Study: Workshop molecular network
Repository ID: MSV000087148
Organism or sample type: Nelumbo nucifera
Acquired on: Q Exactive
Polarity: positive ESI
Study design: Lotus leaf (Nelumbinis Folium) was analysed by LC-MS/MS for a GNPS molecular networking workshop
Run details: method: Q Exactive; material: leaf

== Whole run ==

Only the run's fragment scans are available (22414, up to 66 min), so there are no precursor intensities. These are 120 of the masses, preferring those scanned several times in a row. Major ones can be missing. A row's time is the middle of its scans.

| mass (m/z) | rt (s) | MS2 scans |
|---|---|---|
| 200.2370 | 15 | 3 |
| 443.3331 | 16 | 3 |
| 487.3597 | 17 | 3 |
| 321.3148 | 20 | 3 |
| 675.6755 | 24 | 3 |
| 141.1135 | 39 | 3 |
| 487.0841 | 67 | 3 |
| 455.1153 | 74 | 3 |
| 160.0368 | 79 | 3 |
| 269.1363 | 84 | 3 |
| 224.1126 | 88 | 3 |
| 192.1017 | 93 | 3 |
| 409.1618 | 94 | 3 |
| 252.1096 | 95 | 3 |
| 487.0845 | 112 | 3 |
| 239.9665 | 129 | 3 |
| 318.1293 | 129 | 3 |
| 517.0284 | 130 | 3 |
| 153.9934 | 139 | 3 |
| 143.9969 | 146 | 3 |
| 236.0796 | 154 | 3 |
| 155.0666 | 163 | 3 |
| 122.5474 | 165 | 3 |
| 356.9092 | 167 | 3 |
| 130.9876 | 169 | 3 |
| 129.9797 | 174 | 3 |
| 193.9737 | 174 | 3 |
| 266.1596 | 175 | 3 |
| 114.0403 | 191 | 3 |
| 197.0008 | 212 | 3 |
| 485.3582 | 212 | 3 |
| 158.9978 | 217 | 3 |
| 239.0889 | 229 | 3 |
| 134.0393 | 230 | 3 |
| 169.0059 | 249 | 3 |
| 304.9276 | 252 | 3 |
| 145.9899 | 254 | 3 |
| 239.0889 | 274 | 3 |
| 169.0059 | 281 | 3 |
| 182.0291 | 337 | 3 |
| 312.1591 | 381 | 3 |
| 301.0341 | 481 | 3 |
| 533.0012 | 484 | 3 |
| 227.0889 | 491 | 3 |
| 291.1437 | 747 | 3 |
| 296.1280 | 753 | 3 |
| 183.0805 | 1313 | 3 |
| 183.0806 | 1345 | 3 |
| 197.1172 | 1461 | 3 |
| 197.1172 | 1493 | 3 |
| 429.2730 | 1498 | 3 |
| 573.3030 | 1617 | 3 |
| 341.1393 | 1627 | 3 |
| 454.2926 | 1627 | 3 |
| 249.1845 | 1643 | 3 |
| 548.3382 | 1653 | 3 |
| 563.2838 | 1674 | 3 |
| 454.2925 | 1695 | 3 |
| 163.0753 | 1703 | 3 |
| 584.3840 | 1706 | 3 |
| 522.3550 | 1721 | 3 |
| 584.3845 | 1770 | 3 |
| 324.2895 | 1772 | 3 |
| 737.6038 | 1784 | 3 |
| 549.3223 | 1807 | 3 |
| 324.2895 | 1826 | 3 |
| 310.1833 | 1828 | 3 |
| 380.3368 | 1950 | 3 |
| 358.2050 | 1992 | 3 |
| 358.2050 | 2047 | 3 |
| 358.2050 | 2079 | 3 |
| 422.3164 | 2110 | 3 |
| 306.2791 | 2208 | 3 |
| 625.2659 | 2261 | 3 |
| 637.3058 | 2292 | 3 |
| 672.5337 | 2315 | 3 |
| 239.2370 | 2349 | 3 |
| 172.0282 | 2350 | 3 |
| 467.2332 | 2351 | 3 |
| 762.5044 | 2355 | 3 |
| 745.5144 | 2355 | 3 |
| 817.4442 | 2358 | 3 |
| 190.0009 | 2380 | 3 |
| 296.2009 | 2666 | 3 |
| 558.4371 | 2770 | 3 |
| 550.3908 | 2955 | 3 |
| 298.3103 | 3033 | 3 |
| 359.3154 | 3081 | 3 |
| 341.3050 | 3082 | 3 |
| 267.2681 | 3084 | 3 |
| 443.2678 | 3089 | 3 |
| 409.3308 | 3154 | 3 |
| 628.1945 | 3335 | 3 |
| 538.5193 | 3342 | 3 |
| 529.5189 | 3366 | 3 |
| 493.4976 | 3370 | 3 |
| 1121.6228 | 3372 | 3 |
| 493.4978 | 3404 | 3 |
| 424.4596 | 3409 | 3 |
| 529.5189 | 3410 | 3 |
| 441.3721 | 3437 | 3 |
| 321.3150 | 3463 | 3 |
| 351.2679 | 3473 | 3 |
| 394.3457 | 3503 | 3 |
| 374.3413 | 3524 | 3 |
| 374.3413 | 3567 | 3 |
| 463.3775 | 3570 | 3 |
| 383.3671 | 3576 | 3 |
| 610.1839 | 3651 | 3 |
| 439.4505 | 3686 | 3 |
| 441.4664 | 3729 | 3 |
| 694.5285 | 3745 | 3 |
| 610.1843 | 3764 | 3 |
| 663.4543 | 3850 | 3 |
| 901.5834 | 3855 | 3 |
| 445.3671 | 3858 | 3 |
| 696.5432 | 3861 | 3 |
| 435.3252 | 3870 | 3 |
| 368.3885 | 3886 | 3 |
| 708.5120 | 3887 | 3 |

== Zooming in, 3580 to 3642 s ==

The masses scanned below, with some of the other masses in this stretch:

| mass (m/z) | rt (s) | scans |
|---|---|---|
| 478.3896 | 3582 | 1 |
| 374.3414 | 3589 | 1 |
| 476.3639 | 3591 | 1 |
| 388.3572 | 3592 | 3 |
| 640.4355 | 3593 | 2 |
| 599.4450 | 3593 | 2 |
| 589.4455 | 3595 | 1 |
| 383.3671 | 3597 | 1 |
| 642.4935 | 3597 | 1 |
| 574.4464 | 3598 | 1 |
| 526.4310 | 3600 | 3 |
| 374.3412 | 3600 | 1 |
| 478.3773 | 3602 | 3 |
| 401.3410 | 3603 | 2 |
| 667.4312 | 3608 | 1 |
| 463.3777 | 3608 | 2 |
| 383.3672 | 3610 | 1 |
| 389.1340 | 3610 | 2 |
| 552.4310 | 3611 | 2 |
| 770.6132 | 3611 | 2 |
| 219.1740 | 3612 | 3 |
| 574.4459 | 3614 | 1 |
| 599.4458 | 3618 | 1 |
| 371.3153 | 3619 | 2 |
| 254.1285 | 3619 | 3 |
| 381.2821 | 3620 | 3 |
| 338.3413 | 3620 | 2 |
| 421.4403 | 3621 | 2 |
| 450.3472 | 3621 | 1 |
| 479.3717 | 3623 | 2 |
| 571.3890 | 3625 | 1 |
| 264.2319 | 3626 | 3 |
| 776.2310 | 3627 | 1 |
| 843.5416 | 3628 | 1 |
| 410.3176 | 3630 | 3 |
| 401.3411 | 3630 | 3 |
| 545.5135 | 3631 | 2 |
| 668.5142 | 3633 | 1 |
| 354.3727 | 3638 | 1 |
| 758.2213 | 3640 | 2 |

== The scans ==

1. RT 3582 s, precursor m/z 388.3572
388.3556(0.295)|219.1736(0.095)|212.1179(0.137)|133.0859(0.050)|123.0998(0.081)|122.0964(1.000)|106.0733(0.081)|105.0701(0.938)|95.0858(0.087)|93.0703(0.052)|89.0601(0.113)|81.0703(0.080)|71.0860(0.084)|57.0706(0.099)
C26H46NO+; most likely C26H45NO as [M+H]+. No structure assigned. (p = 0.95). Class: Fatty Acyls.
Fragment ions: 388.3556 = precursor | 219.1736 = C15H23O+ | 122.0964 = C8H12N+ | 105.0701 = C8H9+ | 95.0858 = C7H11+ | 93.0703 = C7H9+ | 81.0703 = C6H9+ | 71.0860 = C5H11+ | 57.0706 = C4H9+
Possible structures for C26H45NO [M+H]+ (probability): N-(2-phenylethyl)octadecanamide, CCCCCCCCCCCCCCCCCC(=O)NCCc1ccccc1 (in silico), p=17% | not listed, p=83%

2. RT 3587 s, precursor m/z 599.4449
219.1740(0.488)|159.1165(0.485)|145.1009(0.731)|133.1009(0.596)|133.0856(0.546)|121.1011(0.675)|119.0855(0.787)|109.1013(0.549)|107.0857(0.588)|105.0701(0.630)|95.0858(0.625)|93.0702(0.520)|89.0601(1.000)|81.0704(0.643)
Fragments with one fitting formula: 145.1009 C11H13+, 133.1009 C10H13+, 133.0856 C6H13O3+, 121.1011 C9H13+, 119.0855 C9H11+, 109.1013 C8H13+, 107.0857 C8H11+, 105.0701 C8H9+, 95.0858 C7H11+, 93.0702 C7H9+, 89.0601 C4H9O2+, 81.0704 C6H9+.

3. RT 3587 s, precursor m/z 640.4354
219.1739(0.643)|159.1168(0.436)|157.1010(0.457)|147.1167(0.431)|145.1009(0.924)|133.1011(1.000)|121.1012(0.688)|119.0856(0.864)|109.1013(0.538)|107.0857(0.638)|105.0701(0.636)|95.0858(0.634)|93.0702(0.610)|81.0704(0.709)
Best ion formula, uncertain: C42H58NO4+. (p = 0.72).
Fragment ions: 219.1739 = C15H23O+ | 159.1168 = C12H15+ | 157.1010 = C12H13+ | 147.1167 = C11H15+ | 145.1009 = C11H13+ | 133.1011 = C10H13+ | 121.1012 = C9H13+ | 119.0856 = C9H11+ | 109.1013 = C8H13+ | 107.0857 = C8H11+ | 105.0701 = C8H9+ | 95.0858 = C7H11+ | 93.0702 = C7H9+ | 81.0704 = C6H9+

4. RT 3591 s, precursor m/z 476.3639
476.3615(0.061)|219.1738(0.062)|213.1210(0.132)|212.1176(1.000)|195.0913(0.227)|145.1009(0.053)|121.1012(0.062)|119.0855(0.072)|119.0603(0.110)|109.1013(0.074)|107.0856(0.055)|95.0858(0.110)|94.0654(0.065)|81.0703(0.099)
Best ion formula, uncertain: C31H46N3O+. (p = 0.58).
Fragment ions: 476.3615 = precursor | 219.1738 = C15H23O+ | 212.1176 = C13H14N3+ | 195.0913 = C13H11N2+ | 145.1009 = C11H13+ | 121.1012 = C9H13+ | 119.0855 = C9H11+ | 119.0603 = C7H7N2+ | 109.1013 = C8H13+ | 107.0856 = C8H11+ | 95.0858 = C7H11+ | 94.0654 = C6H8N+ | 81.0703 = C6H9+

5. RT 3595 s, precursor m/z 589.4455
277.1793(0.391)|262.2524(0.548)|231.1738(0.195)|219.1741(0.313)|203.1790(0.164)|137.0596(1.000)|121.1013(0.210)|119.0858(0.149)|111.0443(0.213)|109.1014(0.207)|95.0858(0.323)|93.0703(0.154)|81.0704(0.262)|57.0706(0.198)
Best ion formula, uncertain: C36H61O6+. (p = 0.89).
Fragment ions: 277.1793 = C17H25O3+ | 231.1738 = C16H23O+ | 219.1741 = C15H23O+ | 203.1790 = C15H23+ | 137.0596 = C8H9O2+ | 121.1013 = C9H13+ | 119.0858 = C9H11+ | 111.0443 = C6H7O2+ | 109.1014 = C8H13+ | 95.0858 = C7H11+ | 93.0703 = C7H9+ | 81.0704 = C6H9+ | 57.0706 = C4H9+

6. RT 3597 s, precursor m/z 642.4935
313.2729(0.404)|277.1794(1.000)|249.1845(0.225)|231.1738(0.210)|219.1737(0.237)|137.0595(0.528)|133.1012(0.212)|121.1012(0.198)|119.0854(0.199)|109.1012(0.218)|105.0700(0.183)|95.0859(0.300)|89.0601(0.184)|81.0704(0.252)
Best ion formula, uncertain: C36H68NO8+. The call may need more than this one scan. (p = 0.56).
Fragment ions: 277.1794 = C17H25O3+ | 249.1845 = C16H25O2+ | 231.1738 = C16H23O+ | 219.1737 = C15H23O+ | 137.0595 = C8H9O2+ | 133.1012 = C10H13+ | 121.1012 = C9H13+ | 119.0854 = C9H11+ | 109.1012 = C8H13+ | 105.0700 = C8H9+ | 95.0859 = C7H11+ | 81.0704 = C6H9+

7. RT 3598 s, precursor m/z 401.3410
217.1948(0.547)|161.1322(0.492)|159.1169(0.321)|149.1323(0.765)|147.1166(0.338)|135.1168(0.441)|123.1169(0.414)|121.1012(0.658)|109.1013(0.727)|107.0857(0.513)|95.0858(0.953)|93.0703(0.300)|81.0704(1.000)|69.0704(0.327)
Ion formula C27H45O2+; adduct and structure open. (p = 1.00). Class: Steroids and steroid derivatives.
Fragment ions: 217.1948 = C16H25+ | 161.1322 = C12H17+ | 159.1169 = C12H15+ | 149.1323 = C11H17+ | 147.1166 = C11H15+ | 135.1168 = C10H15+ | 123.1169 = C9H15+ | 121.1012 = C9H13+ | 109.1013 = C8H13+ | 107.0857 = C8H11+ | 95.0858 = C7H11+ | 93.0703 = C7H9+ | 81.0704 = C6H9+ | 69.0704 = C5H9+

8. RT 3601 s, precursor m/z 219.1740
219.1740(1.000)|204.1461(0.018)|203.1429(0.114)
C15H23O+; most likely C15H22O as [M+H]+. No structure assigned. A better scan would help confirm this. (p = 0.79).
Fragment ions: 219.1740 = precursor | 203.1429 = C14H19O+ loss of CH4
Possible structures for C15H22O [M+H]+ (probability): 3,5-Di-tert-butylbenzaldehyde, CC(C)(C)c1cc(C=O)cc(C(C)(C)C)c1, p=14% | 3,4,4a,8,8-pentamethyl-6,7-dihydro-5H-naphthalen-2-one, CC1=C(C)C2(C)CCCC(C)(C)C2=CC1=O, p=5% | not listed, p=81%

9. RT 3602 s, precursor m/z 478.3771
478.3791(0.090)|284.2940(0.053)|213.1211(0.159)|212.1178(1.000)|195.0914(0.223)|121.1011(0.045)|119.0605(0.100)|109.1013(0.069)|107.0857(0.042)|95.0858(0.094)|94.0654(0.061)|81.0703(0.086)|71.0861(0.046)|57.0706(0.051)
C31H48N3O+; most likely C31H47N3O as [M+H]+. No structure assigned. (p = 0.90). Class: Benzene and substituted derivatives.
Fragment ions: 478.3791 = precursor | 212.1178 = C13H14N3+ | 195.0914 = C13H11N2+ | 121.1011 = C9H13+ | 119.0605 = C7H7N2+ | 109.1013 = C8H13+ | 107.0857 = C8H11+ | 95.0858 = C7H11+ | 94.0654 = C6H8N+ | 81.0703 = C6H9+ | 71.0861 = C5H11+ | 57.0706 = C4H9+
Possible structures for C31H47N3O [M+H]+ (probability): CCCCCCCCCCCCCCCCCC(=O)NC(=Nc1ccccc1)Nc1ccccc1 (in silico), p=20% | not listed, p=80%

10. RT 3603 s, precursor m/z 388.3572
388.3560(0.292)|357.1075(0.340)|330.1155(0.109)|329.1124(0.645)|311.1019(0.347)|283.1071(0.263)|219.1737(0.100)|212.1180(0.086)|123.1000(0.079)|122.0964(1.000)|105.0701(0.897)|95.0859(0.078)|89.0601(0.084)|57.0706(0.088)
C26H46NO+; most likely C26H45NO as [M+H]+. No structure assigned. (p = 0.99).
Fragment ions: 388.3560 = precursor | 219.1737 = C15H23O+ | 122.0964 = C8H12N+ | 105.0701 = C8H9+ | 95.0859 = C7H11+ | 57.0706 = C4H9+
Possible structures for C26H45NO [M+H]+ (probability): N-(2-phenylethyl)octadecanamide, CCCCCCCCCCCCCCCCCC(=O)NCCc1ccccc1 (in silico), p=10% | not listed, p=90%

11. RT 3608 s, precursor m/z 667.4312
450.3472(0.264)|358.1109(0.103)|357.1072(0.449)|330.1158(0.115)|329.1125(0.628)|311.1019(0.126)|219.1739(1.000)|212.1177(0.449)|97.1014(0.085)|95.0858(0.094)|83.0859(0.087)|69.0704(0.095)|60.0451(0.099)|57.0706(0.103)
Fragments with one fitting formula: 97.1014 C7H13+, 95.0858 C7H11+, 83.0859 C6H11+, 69.0704 C5H9+.

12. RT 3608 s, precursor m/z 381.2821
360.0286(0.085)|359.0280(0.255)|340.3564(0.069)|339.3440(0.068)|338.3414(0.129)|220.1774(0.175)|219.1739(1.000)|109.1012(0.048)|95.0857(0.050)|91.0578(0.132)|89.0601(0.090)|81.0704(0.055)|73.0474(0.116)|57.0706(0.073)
Fragments with one fitting formula: 89.0601 C4H9O2+, 81.0704 C6H9+.

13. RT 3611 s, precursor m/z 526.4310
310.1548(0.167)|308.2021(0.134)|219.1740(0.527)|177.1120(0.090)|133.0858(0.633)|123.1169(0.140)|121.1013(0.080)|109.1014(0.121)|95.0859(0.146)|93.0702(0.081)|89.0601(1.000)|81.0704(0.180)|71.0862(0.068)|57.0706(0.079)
Best ion formula, uncertain: C27H60NO8+. The call may need more than this one scan. (p = 0.78).
Fragment ions: 219.1740 = C15H23O+ | 123.1169 = C9H15+ | 121.1013 = C9H13+ | 109.1014 = C8H13+ | 95.0859 = C7H11+ | 93.0702 = C7H9+ | 81.0704 = C6H9+ | 71.0862 = C5H11+ | 57.0706 = C4H9+
Possible structures for C27H56O8 [M+NH4]+ (probability): CCCCCCCCCCCCCOCCOCCOCCOCCOCCOCCOCCO, p=13% | CC(C)CCCCCCCCCCOCCOCCOCCOCCOCCOCCOCCO, p=10% | not listed, p=77%

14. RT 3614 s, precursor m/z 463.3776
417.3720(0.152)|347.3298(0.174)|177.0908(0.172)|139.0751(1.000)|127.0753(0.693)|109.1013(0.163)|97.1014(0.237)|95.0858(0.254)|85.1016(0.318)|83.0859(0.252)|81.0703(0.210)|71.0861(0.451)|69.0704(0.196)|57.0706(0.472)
C29H51O4+; most likely C29H50O4 as [M+H]+. No structure assigned. (p = 0.79).
Fragment ions: 417.3720 = C28H49O2+ loss of CH2O2 | 177.0908 = C11H13O2+ | 139.0751 = C8H11O2+ | 127.0753 = C7H11O2+ | 109.1013 = C8H13+ | 97.1014 = C7H13+ | 95.0858 = C7H11+ | 85.1016 = C6H13+ | 83.0859 = C6H11+ | 81.0703 = C6H9+ | 71.0861 = C5H11+ | 69.0704 = C5H9+ | 57.0706 = C4H9+
Possible structures for C29H50O4 [M+H]+ (probability): CC1=C(CCC(C)(O)CCCC(C)CCCC(C)CCCC(C)C)C(=O)C2(C)OC2(C)C1=O, p=8% | CC1=C2CCC(C)(CCCC(C)CCCC(C)CCCC(C)C)OC23OC3(C)C(C)(O)C1=O, p=6% | CC1=C(C)C(=O)C2(CCC(C)(O)CCCC(C)CCCC(C)CCCC(C)C)OC2(C)C1=O, p=5% | Alpha-Tocospiro A, CC(=O)C1(O)C(C)=C(C)C(=O)C12CCC(C)(CCCC(C)CCCC(C)CCCC(C)C)O2, p=4% | not listed, p=77%

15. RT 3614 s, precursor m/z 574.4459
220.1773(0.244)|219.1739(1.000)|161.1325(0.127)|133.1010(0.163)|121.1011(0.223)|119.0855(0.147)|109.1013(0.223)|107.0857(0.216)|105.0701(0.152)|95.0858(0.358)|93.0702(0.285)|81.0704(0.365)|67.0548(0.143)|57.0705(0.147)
C35H60NO5+; most likely C35H56O5 as [M+NH4]+. No structure assigned. (p = 0.78).
Fragment ions: 219.1739 = C15H23O+ | 161.1325 = C12H17+ | 133.1010 = C10H13+ | 121.1011 = C9H13+ | 119.0855 = C9H11+ | 109.1013 = C8H13+ | 107.0857 = C8H11+ | 105.0701 = C8H9+ | 95.0858 = C7H11+ | 93.0702 = C7H9+ | 81.0704 = C6H9+ | 67.0548 = C5H7+ | 57.0705 = C4H9+

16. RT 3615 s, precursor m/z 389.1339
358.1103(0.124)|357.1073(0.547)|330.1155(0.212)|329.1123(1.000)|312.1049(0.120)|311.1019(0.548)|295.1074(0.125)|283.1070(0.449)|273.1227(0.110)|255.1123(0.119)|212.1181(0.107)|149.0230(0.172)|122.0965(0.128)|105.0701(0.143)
C19H21N2O7+; most likely C19H20N2O7 as [M+H]+. No structure assigned.

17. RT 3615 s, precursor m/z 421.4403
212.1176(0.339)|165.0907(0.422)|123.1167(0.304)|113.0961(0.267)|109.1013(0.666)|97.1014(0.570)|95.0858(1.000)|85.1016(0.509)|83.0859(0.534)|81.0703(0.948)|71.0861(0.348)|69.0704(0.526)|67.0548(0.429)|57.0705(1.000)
Fragments with one fitting formula: 123.1167 C9H15+, 113.0961 C7H13O+, 109.1013 C8H13+, 97.1014 C7H13+, 95.0858 C7H11+, 85.1016 C6H13+, 83.0859 C6H11+, 81.0703 C6H9+, 71.0861 C5H11+, 69.0704 C5H9+.

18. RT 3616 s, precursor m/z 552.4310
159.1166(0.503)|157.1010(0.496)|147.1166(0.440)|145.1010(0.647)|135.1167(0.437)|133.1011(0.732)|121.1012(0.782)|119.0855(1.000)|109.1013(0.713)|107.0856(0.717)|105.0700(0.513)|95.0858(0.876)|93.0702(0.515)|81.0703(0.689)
Fragments with one fitting formula: 159.1166 C12H15+, 157.1010 C12H13+, 147.1166 C11H15+, 145.1010 C11H13+, 135.1167 C10H15+, 133.1011 C10H13+, 121.1012 C9H13+, 119.0855 C9H11+, 109.1013 C8H13+, 107.0856 C8H11+, 105.0700 C8H9+, 95.0858 C7H11+, 93.0702 C7H9+, 81.0703 C6H9+. Ranked ion formulas (unconfirmed): C38H54N3+, score 0.21.

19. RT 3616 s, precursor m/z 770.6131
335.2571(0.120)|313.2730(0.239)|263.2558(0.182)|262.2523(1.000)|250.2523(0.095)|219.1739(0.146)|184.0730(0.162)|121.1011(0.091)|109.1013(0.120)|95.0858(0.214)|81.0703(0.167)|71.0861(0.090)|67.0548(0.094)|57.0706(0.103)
C44H84NO9+; most likely C44H83NO9 as [M+H]+. No structure assigned. (p = 0.93). Class: Sphingolipids.
Fragment ions: 262.2523 = C18H32N+ | 250.2523 = C17H32N+ | 219.1739 = C15H23O+ | 121.1011 = C9H13+ | 109.1013 = C8H13+ | 95.0858 = C7H11+ | 81.0703 = C6H9+ | 71.0861 = C5H11+ | 67.0548 = C5H7+ | 57.0706 = C4H9+

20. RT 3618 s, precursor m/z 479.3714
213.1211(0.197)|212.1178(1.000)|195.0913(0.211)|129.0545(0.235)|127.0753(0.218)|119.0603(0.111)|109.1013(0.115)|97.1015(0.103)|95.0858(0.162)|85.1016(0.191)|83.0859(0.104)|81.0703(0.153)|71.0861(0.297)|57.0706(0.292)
Fragments with one fitting formula: 129.0545 C6H9O3+, 127.0753 C7H11O2+, 119.0603 C7H7N2+, 109.1013 C8H13+, 97.1015 C7H13+, 95.0858 C7H11+, 85.1016 C6H13+, 83.0859 C6H11+, 81.0703 C6H9+, 71.0861 C5H11+.

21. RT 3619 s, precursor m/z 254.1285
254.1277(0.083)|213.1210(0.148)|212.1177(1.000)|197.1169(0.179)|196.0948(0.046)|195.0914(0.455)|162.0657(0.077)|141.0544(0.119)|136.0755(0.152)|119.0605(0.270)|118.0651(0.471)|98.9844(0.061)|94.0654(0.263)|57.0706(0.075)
C15H16N3O+; most likely C15H15N3O as [M+H]+. No structure assigned. (p = 0.93). Class: Benzene and substituted derivatives.
Fragment ions: 254.1277 = precursor | 212.1177 = C13H14N3+ loss of C2H2O | 195.0914 = C13H11N2+ loss of C2H5NO | 162.0657 = C8H8N3O+ loss of C7H8 | 136.0755 = C8H10NO+ | 119.0605 = C7H7N2+ | 118.0651 = C8H8N+ | 94.0654 = C6H8N+ | 57.0706 = C4H9+
Possible structures for C15H15N3O [M+H]+ (probability): N-(N,N'-diphenylcarbamimidoyl)acetamide, CC(=O)NC(=Nc1ccccc1)Nc1ccccc1, p=14% | CC(=O)N(C(N)=Nc1ccccc1)c1ccccc1 (in silico), p=4% | not listed, p=82%

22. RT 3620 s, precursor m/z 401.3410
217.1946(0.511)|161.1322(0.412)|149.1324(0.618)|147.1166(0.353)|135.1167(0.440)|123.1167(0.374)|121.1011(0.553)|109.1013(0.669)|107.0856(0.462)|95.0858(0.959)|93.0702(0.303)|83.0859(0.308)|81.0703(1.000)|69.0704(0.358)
Ion formula C27H45O2+; adduct and structure open. (p = 1.00). Class: Steroids and steroid derivatives.
Fragment ions: 217.1946 = C16H25+ | 161.1322 = C12H17+ | 149.1324 = C11H17+ | 147.1166 = C11H15+ | 135.1167 = C10H15+ | 123.1167 = C9H15+ | 121.1011 = C9H13+ | 109.1013 = C8H13+ | 107.0856 = C8H11+ | 95.0858 = C7H11+ | 93.0702 = C7H9+ | 83.0859 = C6H11+ | 81.0703 = C6H9+ | 69.0704 = C5H9+
Possible structures for C27H46O3 [M+H-H2O]+ (probability): 3beta-Hydroxy-5beta-cholestan-26-oic acid, CC(CCCC(C)C1CCC2C3CCC4CC(O)CCC4(C)C3CCC12C)C(=O)O, p=26% | CC(CCCC(C)C1CCC2C3CCC4CCCC(O)C4(C)C3CCC12C)C(=O)O, p=4% | CCC1CC2C3CCC(C(C)CC(C)C(=O)O)C3(C)CCC2C2(C)CCC(O)CC12, p=3% | not listed, p=67%

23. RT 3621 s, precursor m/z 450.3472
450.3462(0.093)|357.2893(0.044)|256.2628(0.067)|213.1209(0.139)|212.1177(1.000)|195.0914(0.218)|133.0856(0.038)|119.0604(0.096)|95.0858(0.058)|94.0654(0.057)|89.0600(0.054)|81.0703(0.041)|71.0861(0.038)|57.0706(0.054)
C29H44N3O+; most likely C29H43N3O as [M+H]+. No structure assigned. (p = 0.93).
Fragment ions: 450.3462 = precursor | 256.2628 = C16H34NO+ | 212.1177 = C13H14N3+ | 195.0914 = C13H11N2+ | 119.0604 = C7H7N2+ | 95.0858 = C7H11+ | 94.0654 = C6H8N+ | 81.0703 = C6H9+ | 57.0706 = C4H9+
Possible structures for C29H43N3O [M+H]+ (probability): CCCCCCCCCCCCCCCC(=O)NC(=Nc1ccccc1)Nc1ccccc1 (in silico), p=22% | not listed, p=78%

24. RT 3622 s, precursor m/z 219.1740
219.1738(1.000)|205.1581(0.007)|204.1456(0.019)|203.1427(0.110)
Ion formula C15H23O+; adduct and structure open. Possibly formed in the source. (p = 0.99).
Fragment ions: 219.1738 = precursor | 205.1581 = C14H21O+ loss of CH2 | 203.1427 = C14H19O+ loss of CH4

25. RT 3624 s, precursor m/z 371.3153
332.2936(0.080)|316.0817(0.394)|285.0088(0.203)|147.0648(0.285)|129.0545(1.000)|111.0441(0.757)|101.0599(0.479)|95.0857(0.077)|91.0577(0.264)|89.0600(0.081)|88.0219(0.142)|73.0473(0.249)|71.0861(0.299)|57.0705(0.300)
Ion formula C22H43O4+; adduct and structure open. (p = 1.00).
Fragment ions: 147.0648 = C6H11O4+ | 129.0545 = C6H9O3+ | 111.0441 = C6H7O2+ | 101.0599 = C5H9O2+ | 95.0857 = C7H11+ | 71.0861 = C5H11+ | 57.0705 = C4H9+

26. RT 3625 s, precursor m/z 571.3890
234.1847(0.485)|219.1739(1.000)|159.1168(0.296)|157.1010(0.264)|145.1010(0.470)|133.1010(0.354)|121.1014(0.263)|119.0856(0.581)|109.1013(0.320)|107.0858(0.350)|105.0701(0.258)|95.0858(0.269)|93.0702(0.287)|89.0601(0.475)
Fragments with one fitting formula: 159.1168 C12H15+, 157.1010 C12H13+, 145.1010 C11H13+, 133.1010 C10H13+, 121.1014 C9H13+, 119.0856 C9H11+, 109.1013 C8H13+, 107.0858 C8H11+, 105.0701 C8H9+, 95.0858 C7H11+, 93.0702 C7H9+, 89.0601 C4H9O2+.

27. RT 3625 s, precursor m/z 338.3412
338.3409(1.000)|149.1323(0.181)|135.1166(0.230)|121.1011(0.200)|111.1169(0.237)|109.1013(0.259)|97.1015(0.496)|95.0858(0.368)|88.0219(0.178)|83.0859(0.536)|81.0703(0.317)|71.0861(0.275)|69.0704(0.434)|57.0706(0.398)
Probably FA 22:1 amide, C22H43NO, as [M+H]+. (p = 0.85).
Fragment ions: 338.3409 = precursor | 149.1323 = C11H17+ | 135.1166 = C10H15+ | 121.1011 = C9H13+ | 111.1169 = C8H15+ | 109.1013 = C8H13+ | 97.1015 = C7H13+ | 95.0858 = C7H11+ | 83.0859 = C6H11+ | 81.0703 = C6H9+ | 71.0861 = C5H11+ | 69.0704 = C5H9+ | 57.0706 = C4H9+

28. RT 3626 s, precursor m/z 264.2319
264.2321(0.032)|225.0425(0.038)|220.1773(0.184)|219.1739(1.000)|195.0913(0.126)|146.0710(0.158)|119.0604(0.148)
Ion formula C17H30NO+; adduct and structure open. (p = 0.92). Class: Benzene and substituted derivatives.
Fragment ions: 264.2321 = precursor | 219.1739 = C15H23O+ loss of C2H7N

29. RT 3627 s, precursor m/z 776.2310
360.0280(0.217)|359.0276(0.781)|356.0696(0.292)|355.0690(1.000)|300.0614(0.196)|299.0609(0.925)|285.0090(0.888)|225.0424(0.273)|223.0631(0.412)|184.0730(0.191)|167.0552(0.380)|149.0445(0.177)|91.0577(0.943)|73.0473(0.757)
Fragments with one fitting formula: 149.0445 C5H9O5+.

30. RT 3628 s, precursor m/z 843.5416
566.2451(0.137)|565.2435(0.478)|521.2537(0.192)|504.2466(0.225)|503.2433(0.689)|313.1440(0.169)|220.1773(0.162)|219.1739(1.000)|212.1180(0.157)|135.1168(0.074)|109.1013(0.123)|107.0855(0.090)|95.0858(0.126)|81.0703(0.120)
Fragments with one fitting formula: 135.1168 C10H15+, 109.1013 C8H13+, 107.0855 C8H11+, 95.0858 C7H11+, 81.0703 C6H9+.

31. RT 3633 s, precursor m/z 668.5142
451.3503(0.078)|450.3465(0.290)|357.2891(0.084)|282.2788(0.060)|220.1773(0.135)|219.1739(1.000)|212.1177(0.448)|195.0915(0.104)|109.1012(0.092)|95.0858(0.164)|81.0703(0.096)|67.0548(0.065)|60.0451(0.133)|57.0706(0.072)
Fragments with one fitting formula: 109.1012 C8H13+, 95.0858 C7H11+, 81.0703 C6H9+, 67.0548 C5H7+.

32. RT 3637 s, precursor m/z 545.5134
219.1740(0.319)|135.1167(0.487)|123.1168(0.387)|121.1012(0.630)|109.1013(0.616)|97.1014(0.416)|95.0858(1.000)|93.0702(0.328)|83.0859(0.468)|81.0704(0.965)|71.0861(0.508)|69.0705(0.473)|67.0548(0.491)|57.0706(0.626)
Ranked ion formulas (unconfirmed): C33H69O5+, score 0.73. If right, neutral C33H68O5, [M+H]+. Under C33H69O5+: fragment formulas: 219.1740 C15H23O+, 135.1167 C10H15+, 123.1168 C9H15+, 121.1012 C9H13+, 109.1013 C8H13+, 97.1014 C7H13+, 95.0858 C7H11+, 93.0702 C7H9+, 83.0859 C6H11+, 81.0704 C6H9+, 71.0861 C5H11+, 69.0705 C5H9+, 67.0548 C5H7+, 57.0706 C4H9+.

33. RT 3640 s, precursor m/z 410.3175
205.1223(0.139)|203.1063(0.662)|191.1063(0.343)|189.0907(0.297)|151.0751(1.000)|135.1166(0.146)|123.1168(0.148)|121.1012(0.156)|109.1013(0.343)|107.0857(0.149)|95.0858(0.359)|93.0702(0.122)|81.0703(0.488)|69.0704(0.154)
Fragments with one fitting formula: 135.1166 C10H15+, 123.1168 C9H15+, 121.1012 C9H13+, 109.1013 C8H13+, 107.0857 C8H11+, 95.0858 C7H11+, 93.0702 C7H9+, 81.0703 C6H9+, 69.0704 C5H9+.

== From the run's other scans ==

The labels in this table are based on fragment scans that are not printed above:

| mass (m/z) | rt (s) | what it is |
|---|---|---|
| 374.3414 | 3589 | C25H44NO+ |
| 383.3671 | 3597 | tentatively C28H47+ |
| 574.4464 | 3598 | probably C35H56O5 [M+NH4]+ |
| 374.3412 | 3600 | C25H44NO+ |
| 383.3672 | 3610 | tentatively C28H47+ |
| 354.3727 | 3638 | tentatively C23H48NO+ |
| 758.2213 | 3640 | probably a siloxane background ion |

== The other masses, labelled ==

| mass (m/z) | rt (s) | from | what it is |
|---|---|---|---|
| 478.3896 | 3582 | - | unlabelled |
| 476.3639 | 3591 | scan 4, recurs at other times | tentatively C31H46N3O+ (perhaps background, or a peak's tail) |
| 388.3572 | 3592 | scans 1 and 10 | probably C26H45NO [M+H]+ |
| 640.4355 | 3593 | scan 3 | tentatively C42H58NO4+ |
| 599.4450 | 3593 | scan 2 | unlabelled |
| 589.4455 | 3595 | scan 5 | tentatively C36H61O6+ |
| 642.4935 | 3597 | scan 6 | tentatively C36H68NO8+ |
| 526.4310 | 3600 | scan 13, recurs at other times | tentatively C27H60NO8+ (perhaps background, or a peak's tail) |
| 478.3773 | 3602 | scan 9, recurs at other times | probably C31H47N3O [M+H]+ (perhaps background, or a peak's tail) |
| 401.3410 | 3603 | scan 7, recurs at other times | C27H45O2+ (perhaps background, or a peak's tail) |
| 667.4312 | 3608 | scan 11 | unlabelled |
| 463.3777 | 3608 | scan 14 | probably C29H50O4 [M+H]+ |
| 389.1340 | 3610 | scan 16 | probably C19H20N2O7 [M+H]+ |
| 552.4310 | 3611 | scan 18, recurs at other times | unlabelled (perhaps background, or a peak's tail) |
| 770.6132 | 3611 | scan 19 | probably C44H83NO9 [M+H]+ |
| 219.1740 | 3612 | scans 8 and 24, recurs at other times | probably C15H22O [M+H]+ (perhaps background, or a peak's tail) |
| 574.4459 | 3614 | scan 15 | probably C35H56O5 [M+NH4]+ |
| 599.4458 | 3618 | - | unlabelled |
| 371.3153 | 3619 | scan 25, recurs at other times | C22H43O4+ (perhaps background, or a peak's tail) |
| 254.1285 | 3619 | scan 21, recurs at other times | probably C15H15N3O [M+H]+ (perhaps background, or a peak's tail) |
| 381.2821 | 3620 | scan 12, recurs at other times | unlabelled (perhaps background, or a peak's tail) |
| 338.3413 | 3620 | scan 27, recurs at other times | likely FA 22:1 amide, C22H43NO [M+H]+, usually a lab contaminant (perhaps background, or a peak's tail) |
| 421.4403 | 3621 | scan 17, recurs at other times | unlabelled (perhaps background, or a peak's tail) |
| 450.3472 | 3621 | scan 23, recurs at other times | probably C29H43N3O [M+H]+ (perhaps background, or a peak's tail) |
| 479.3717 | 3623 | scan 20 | unlabelled |
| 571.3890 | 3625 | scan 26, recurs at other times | unlabelled (perhaps background, or a peak's tail) |
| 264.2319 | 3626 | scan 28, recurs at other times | C17H30NO+ (perhaps background, or a peak's tail) |
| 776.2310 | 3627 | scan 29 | unlabelled |
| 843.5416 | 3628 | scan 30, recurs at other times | unlabelled (perhaps background, or a peak's tail) |
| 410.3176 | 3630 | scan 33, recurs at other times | unlabelled (perhaps background, or a peak's tail) |
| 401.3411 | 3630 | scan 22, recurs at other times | C27H45O2+ (perhaps background, or a peak's tail) |
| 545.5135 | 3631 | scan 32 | unlabelled |
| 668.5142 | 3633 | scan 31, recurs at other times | unlabelled (perhaps background, or a peak's tail) |